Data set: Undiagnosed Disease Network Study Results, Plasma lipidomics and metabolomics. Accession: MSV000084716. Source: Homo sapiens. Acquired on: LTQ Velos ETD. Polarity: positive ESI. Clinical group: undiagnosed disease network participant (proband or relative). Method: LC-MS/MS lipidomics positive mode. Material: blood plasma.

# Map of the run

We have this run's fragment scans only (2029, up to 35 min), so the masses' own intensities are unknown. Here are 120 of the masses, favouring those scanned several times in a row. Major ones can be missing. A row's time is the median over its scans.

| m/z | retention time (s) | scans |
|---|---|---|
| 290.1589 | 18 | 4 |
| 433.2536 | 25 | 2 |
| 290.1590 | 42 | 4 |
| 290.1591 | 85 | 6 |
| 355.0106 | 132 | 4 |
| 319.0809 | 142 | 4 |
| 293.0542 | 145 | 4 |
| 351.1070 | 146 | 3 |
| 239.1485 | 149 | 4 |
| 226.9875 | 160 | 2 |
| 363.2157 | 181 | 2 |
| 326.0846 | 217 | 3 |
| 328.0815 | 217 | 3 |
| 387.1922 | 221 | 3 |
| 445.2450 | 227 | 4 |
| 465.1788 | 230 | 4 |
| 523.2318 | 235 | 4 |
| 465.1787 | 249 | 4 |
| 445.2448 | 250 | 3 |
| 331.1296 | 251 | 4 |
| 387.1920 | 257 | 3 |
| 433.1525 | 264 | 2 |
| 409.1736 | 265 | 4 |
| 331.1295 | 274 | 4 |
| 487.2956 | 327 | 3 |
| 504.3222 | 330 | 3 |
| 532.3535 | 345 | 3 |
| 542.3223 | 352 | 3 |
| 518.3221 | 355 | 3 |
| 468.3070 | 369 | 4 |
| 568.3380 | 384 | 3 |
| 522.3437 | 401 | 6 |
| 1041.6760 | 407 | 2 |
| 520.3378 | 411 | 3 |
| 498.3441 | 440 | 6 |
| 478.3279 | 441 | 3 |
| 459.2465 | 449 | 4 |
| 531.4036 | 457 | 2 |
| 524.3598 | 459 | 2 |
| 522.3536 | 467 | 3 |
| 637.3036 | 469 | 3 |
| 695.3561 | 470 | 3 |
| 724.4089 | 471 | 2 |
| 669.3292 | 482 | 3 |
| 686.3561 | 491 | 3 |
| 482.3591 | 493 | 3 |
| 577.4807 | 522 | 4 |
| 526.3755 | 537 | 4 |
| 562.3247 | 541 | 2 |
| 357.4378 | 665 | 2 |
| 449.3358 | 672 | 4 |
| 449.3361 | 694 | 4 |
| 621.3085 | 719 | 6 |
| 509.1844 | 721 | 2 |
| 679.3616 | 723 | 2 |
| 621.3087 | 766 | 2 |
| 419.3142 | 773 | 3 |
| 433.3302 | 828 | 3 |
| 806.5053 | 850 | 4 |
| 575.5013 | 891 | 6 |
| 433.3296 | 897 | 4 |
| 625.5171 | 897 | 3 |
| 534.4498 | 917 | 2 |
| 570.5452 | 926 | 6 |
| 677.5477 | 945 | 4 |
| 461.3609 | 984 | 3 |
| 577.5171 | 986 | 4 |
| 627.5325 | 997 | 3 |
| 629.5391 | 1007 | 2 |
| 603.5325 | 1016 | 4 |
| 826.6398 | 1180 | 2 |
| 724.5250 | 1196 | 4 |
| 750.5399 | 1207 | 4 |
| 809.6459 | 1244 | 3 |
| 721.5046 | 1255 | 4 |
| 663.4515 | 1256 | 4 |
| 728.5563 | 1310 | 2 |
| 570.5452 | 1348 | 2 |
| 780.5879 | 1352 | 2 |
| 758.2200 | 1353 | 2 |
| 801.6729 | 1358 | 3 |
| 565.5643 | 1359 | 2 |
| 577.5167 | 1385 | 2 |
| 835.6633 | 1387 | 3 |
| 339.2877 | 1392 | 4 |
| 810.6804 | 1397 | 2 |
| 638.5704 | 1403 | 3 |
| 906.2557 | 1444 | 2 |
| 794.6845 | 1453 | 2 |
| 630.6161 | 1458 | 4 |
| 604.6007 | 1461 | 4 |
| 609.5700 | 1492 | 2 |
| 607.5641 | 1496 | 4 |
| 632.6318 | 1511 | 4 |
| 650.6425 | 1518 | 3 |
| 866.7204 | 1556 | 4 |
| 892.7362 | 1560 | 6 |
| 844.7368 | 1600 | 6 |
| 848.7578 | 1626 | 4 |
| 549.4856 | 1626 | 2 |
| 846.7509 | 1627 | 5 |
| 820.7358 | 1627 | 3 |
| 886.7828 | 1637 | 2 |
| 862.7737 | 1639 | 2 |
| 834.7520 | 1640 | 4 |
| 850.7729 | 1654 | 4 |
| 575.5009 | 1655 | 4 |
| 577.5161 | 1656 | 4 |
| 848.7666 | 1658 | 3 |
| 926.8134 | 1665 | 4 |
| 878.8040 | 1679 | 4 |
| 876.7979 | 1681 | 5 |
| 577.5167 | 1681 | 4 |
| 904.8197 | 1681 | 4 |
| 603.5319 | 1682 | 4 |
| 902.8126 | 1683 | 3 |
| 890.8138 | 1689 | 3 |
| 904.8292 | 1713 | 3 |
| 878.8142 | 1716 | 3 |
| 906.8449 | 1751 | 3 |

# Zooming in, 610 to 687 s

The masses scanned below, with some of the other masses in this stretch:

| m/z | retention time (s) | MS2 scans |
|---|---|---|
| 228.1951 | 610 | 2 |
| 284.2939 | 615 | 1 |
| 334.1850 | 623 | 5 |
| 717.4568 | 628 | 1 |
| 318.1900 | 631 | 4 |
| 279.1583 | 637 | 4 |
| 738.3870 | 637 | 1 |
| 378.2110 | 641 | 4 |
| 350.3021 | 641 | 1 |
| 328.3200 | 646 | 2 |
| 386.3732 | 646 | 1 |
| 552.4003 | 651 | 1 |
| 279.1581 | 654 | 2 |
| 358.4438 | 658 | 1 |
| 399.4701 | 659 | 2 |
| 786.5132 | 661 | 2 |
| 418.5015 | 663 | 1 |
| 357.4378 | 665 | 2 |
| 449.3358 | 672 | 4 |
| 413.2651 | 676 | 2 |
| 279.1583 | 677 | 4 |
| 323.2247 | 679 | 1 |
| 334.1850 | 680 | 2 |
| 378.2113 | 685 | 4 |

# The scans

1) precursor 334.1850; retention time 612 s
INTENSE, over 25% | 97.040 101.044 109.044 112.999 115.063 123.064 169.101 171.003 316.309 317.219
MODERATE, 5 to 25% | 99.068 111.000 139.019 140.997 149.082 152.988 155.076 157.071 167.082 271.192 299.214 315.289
The ion is C15H28NO7+. This scan alone may not settle the call. Much of the strong signal is not assigned to this ion.

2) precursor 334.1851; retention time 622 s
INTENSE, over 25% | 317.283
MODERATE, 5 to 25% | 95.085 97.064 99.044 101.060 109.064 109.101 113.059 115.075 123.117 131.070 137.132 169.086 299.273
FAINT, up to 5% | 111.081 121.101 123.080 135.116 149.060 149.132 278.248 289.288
Best ion formula, uncertain: C15H28NO7+. This scan alone may not settle the call.

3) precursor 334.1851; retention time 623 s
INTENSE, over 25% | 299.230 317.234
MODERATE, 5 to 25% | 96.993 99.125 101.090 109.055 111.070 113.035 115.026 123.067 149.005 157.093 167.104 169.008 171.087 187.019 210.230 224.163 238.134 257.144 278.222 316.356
Small ions: 171.087 C6H11N4O2+, 113.035 C4H5N2O2+.

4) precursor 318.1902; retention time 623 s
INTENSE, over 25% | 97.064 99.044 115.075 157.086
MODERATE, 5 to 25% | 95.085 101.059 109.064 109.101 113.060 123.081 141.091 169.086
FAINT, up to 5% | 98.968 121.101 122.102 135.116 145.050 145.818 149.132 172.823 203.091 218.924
Fragment formulas: 157.086 C8H13O3+, 115.075 C6H11O2+, 101.059 C5H9O2+, 99.044 C5H7O2+, 97.064 C6H9O+, 95.085 C7H11+. C15H28NO6+; most likely C15H24O6 as [M+NH4]+. No structure assigned.

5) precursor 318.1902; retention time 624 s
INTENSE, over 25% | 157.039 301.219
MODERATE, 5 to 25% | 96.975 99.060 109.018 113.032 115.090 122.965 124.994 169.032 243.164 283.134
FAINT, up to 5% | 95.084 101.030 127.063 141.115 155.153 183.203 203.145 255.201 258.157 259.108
The ion is C15H28NO6+. This scan alone may not settle the call. Much of the strong signal is not assigned to this ion.

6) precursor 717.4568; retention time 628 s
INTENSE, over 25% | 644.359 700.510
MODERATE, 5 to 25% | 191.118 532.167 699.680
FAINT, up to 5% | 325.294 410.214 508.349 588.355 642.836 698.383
Best ion formula, uncertain: C42H61N4O6+. This scan alone may not settle the call. Much of the strong signal is not assigned to this ion.

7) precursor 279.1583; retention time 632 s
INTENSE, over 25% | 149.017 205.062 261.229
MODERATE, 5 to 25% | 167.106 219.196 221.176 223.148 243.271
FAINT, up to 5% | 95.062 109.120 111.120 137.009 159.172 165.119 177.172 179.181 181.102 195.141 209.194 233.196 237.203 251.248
The ion is C16H23O4+. This scan alone may not settle the call. Much of the strong signal is not assigned to this ion.

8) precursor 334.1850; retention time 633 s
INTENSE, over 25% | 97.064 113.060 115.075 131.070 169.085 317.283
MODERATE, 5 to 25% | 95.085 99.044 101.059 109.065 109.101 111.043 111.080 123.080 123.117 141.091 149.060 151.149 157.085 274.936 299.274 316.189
Best ion formula, uncertain: C15H28NO7+. The call may need more than this one scan.

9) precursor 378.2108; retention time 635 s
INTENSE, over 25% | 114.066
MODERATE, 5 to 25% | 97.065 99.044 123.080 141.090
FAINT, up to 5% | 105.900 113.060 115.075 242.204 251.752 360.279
Best ion formula, uncertain: C17H32NO8+. The call may need more than this one scan.

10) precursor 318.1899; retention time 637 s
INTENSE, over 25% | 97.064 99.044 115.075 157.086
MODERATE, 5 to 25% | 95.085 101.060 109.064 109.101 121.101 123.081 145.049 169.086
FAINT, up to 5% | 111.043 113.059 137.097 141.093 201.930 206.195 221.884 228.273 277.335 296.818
Fragment formulas: 115.075 C6H11O2+, 99.044 C5H7O2+, 97.064 C6H9O+. C15H28NO6+; most likely C15H24O6 as [M+NH4]+. No structure assigned.
Possible structures for C15H24O6 [M+NH4]+ (probability): CC=COC1C(C2COC(C)(C)O2)OC2OC(C)(C)OC21, p=11%; not listed, p=89%

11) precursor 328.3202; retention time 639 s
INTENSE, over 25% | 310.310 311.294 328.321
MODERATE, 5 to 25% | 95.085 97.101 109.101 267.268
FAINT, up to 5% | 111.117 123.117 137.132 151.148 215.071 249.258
Mass differences fit NH3 to 311.294, H2O to 310.310. Assigned ions: 311.294 C20H39O2+, 310.310 C20H40NO+, 267.268 C18H35O+, 109.101 C8H13+, 97.101 C7H13+, 95.085 C7H11+. [M+H]+ of C20H41NO2; probably NAE 18:0, CCCCCCCCCCCCCCCCCC(=O)NCCO or a near isomer.

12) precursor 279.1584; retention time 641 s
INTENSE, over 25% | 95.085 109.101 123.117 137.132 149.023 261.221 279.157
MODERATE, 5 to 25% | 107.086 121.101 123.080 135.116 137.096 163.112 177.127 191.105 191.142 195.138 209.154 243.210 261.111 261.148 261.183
Mass differences fit H2O to 261.148. Fragment formulas: 149.023 C8H5O3+, 137.132 C10H17+, 137.096 C9H13O+, 123.117 C9H15+, 109.101 C8H13+, 95.085 C7H11+. C16H23O4+; most likely C16H22O4 as [M+H]+. No structure assigned.

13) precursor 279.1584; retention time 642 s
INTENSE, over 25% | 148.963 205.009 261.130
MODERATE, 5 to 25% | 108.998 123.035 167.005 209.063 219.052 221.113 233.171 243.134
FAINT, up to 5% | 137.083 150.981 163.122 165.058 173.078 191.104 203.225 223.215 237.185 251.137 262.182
The ion is C16H23O4+. This scan alone may not settle the call. Much of the strong signal is not assigned to this ion.

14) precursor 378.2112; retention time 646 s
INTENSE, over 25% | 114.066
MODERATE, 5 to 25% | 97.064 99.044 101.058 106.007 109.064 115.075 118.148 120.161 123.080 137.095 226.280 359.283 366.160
Small ions: 123.080 C8H11O+, 115.075 C6H11O2+, 114.066 C4H8N3O+, 99.044 C5H7O2+, 97.064 C6H9O+.

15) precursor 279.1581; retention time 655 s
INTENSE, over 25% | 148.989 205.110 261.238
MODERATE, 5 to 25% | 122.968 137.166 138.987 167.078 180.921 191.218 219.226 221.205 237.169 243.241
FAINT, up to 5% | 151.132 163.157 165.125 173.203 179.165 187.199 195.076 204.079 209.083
The ion is C16H23O4+. This scan alone may not settle the call. Much of the strong signal is not assigned to this ion.

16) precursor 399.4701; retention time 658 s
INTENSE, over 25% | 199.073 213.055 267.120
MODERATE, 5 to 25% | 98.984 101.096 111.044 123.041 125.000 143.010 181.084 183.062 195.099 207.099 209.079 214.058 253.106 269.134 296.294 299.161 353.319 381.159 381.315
Small ions: 111.044 C6H7O2+, 101.096 C6H13O+.

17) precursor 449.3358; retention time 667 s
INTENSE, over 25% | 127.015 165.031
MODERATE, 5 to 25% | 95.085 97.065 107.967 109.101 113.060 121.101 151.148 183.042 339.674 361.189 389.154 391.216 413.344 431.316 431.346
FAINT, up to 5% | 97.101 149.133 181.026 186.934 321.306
Best ion formula, uncertain: C26H45N2O4+. This scan alone may not settle the call.

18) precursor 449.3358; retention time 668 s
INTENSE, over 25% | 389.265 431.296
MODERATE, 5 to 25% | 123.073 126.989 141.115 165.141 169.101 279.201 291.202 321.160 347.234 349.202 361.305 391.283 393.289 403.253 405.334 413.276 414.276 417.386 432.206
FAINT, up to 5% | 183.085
Best ion formula, uncertain: C26H45N2O4+. This scan alone may not settle the call. Much of the strong signal is not assigned to this ion.

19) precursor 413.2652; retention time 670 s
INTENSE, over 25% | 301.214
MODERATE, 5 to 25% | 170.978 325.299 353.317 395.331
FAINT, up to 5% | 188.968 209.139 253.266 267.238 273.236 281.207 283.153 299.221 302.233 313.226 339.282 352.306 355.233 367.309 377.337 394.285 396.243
Best ion formula, uncertain: C24H38NaO4+. Class: Phenol esters. This scan alone may not settle the call.

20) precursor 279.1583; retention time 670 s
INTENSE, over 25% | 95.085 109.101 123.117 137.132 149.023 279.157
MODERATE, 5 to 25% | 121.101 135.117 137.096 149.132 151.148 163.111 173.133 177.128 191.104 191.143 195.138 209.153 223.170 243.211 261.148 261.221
The ion is C16H23O4+.

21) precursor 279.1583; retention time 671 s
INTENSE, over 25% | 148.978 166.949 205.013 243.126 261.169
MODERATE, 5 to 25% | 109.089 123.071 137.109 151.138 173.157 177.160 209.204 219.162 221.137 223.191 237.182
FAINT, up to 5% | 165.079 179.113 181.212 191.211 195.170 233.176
The ion is C16H23O4+. This scan alone may not settle the call. Much of the strong signal is not assigned to this ion.

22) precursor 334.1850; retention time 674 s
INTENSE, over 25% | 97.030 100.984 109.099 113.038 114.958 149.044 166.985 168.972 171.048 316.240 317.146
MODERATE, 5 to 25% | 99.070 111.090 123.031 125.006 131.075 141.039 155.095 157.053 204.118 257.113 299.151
Assigned ions: 149.044 C5H9O5+, 141.039 C3H9O6+, 113.038 C9H5+. Best ion formula, uncertain: C15H28NO7+.

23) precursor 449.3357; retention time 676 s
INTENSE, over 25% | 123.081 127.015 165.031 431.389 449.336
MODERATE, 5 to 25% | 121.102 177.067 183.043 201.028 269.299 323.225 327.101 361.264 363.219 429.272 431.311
The ion is C26H45N2O4+. This scan alone may not settle the call.

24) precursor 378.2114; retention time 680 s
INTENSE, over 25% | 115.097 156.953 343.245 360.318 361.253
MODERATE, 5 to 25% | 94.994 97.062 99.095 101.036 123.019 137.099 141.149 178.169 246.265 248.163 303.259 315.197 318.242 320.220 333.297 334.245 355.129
Small ions: 123.019 C5H3N2O2+, 115.097 C4H11N4+.

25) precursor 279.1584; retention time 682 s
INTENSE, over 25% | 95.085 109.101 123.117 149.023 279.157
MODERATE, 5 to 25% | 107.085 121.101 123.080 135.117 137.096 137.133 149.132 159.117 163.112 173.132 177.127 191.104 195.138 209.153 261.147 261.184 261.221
Assigned ions: 149.023 C8H5O3+, 109.101 C8H13+, 95.085 C7H11+. C16H23O4+; most likely C16H22O4 as [M+H]+. No structure assigned. Class: Benzene and substituted derivatives.

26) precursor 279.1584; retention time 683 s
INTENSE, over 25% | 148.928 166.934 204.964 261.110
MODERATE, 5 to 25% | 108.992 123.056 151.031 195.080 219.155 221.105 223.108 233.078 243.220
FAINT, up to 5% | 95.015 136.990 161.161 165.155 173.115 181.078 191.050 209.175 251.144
The ion is C16H23O4+. This scan alone may not settle the call. Much of the strong signal is not assigned to this ion.

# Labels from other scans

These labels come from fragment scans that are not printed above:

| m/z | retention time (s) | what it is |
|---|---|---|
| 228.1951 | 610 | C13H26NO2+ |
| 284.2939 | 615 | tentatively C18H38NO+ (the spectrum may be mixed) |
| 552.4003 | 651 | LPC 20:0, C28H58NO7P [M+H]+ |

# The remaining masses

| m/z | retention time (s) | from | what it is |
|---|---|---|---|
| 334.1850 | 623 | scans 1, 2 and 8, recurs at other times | probably C15H28NO7+ (the spectrum may be mixed) (perhaps background, or a peak's tail) |
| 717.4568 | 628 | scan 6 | tentatively C42H61N4O6+ (the spectrum may be mixed) |
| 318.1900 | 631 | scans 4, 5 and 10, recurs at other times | probably C15H24O6 [M+NH4]+ (perhaps background, or a peak's tail) |
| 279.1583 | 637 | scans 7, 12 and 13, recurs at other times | probably C16H22O4 [M+H]+ (perhaps background, or a peak's tail) |
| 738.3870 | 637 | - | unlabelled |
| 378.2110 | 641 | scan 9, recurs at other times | tentatively C17H32NO8+ (perhaps background, or a peak's tail) |
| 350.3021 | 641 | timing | probably [M+Na]+ of the molecule that gives 328.3200 (likely NAE 18:0 or an isomer) |
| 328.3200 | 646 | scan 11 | likely NAE 18:0 or an isomer, C20H41NO2 [M+H]+ |
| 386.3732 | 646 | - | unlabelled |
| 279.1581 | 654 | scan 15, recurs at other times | probably C16H23O4+ (the spectrum may be mixed) (perhaps background, or a peak's tail) |
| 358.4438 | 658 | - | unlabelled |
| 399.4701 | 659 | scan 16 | unlabelled |
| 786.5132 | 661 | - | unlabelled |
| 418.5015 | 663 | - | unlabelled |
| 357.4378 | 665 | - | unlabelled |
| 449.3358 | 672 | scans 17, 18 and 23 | tentatively C26H45N2O4+ |
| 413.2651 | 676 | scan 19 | tentatively C24H38NaO4+ |
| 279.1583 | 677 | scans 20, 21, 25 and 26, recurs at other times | probably C16H22O4 [M+H]+ (perhaps background, or a peak's tail) |
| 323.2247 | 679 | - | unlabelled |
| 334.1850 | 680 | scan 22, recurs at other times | tentatively C15H28NO7+ (perhaps background, or a peak's tail) |
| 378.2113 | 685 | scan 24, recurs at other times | unlabelled (perhaps background, or a peak's tail) |

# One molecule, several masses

- At 646 s, 2 masses probably come from one molecule, likely NAE 18:0 or an isomer (C20H41NO2): 328.3200 [M+H]+ and 350.3021 [M+Na]+.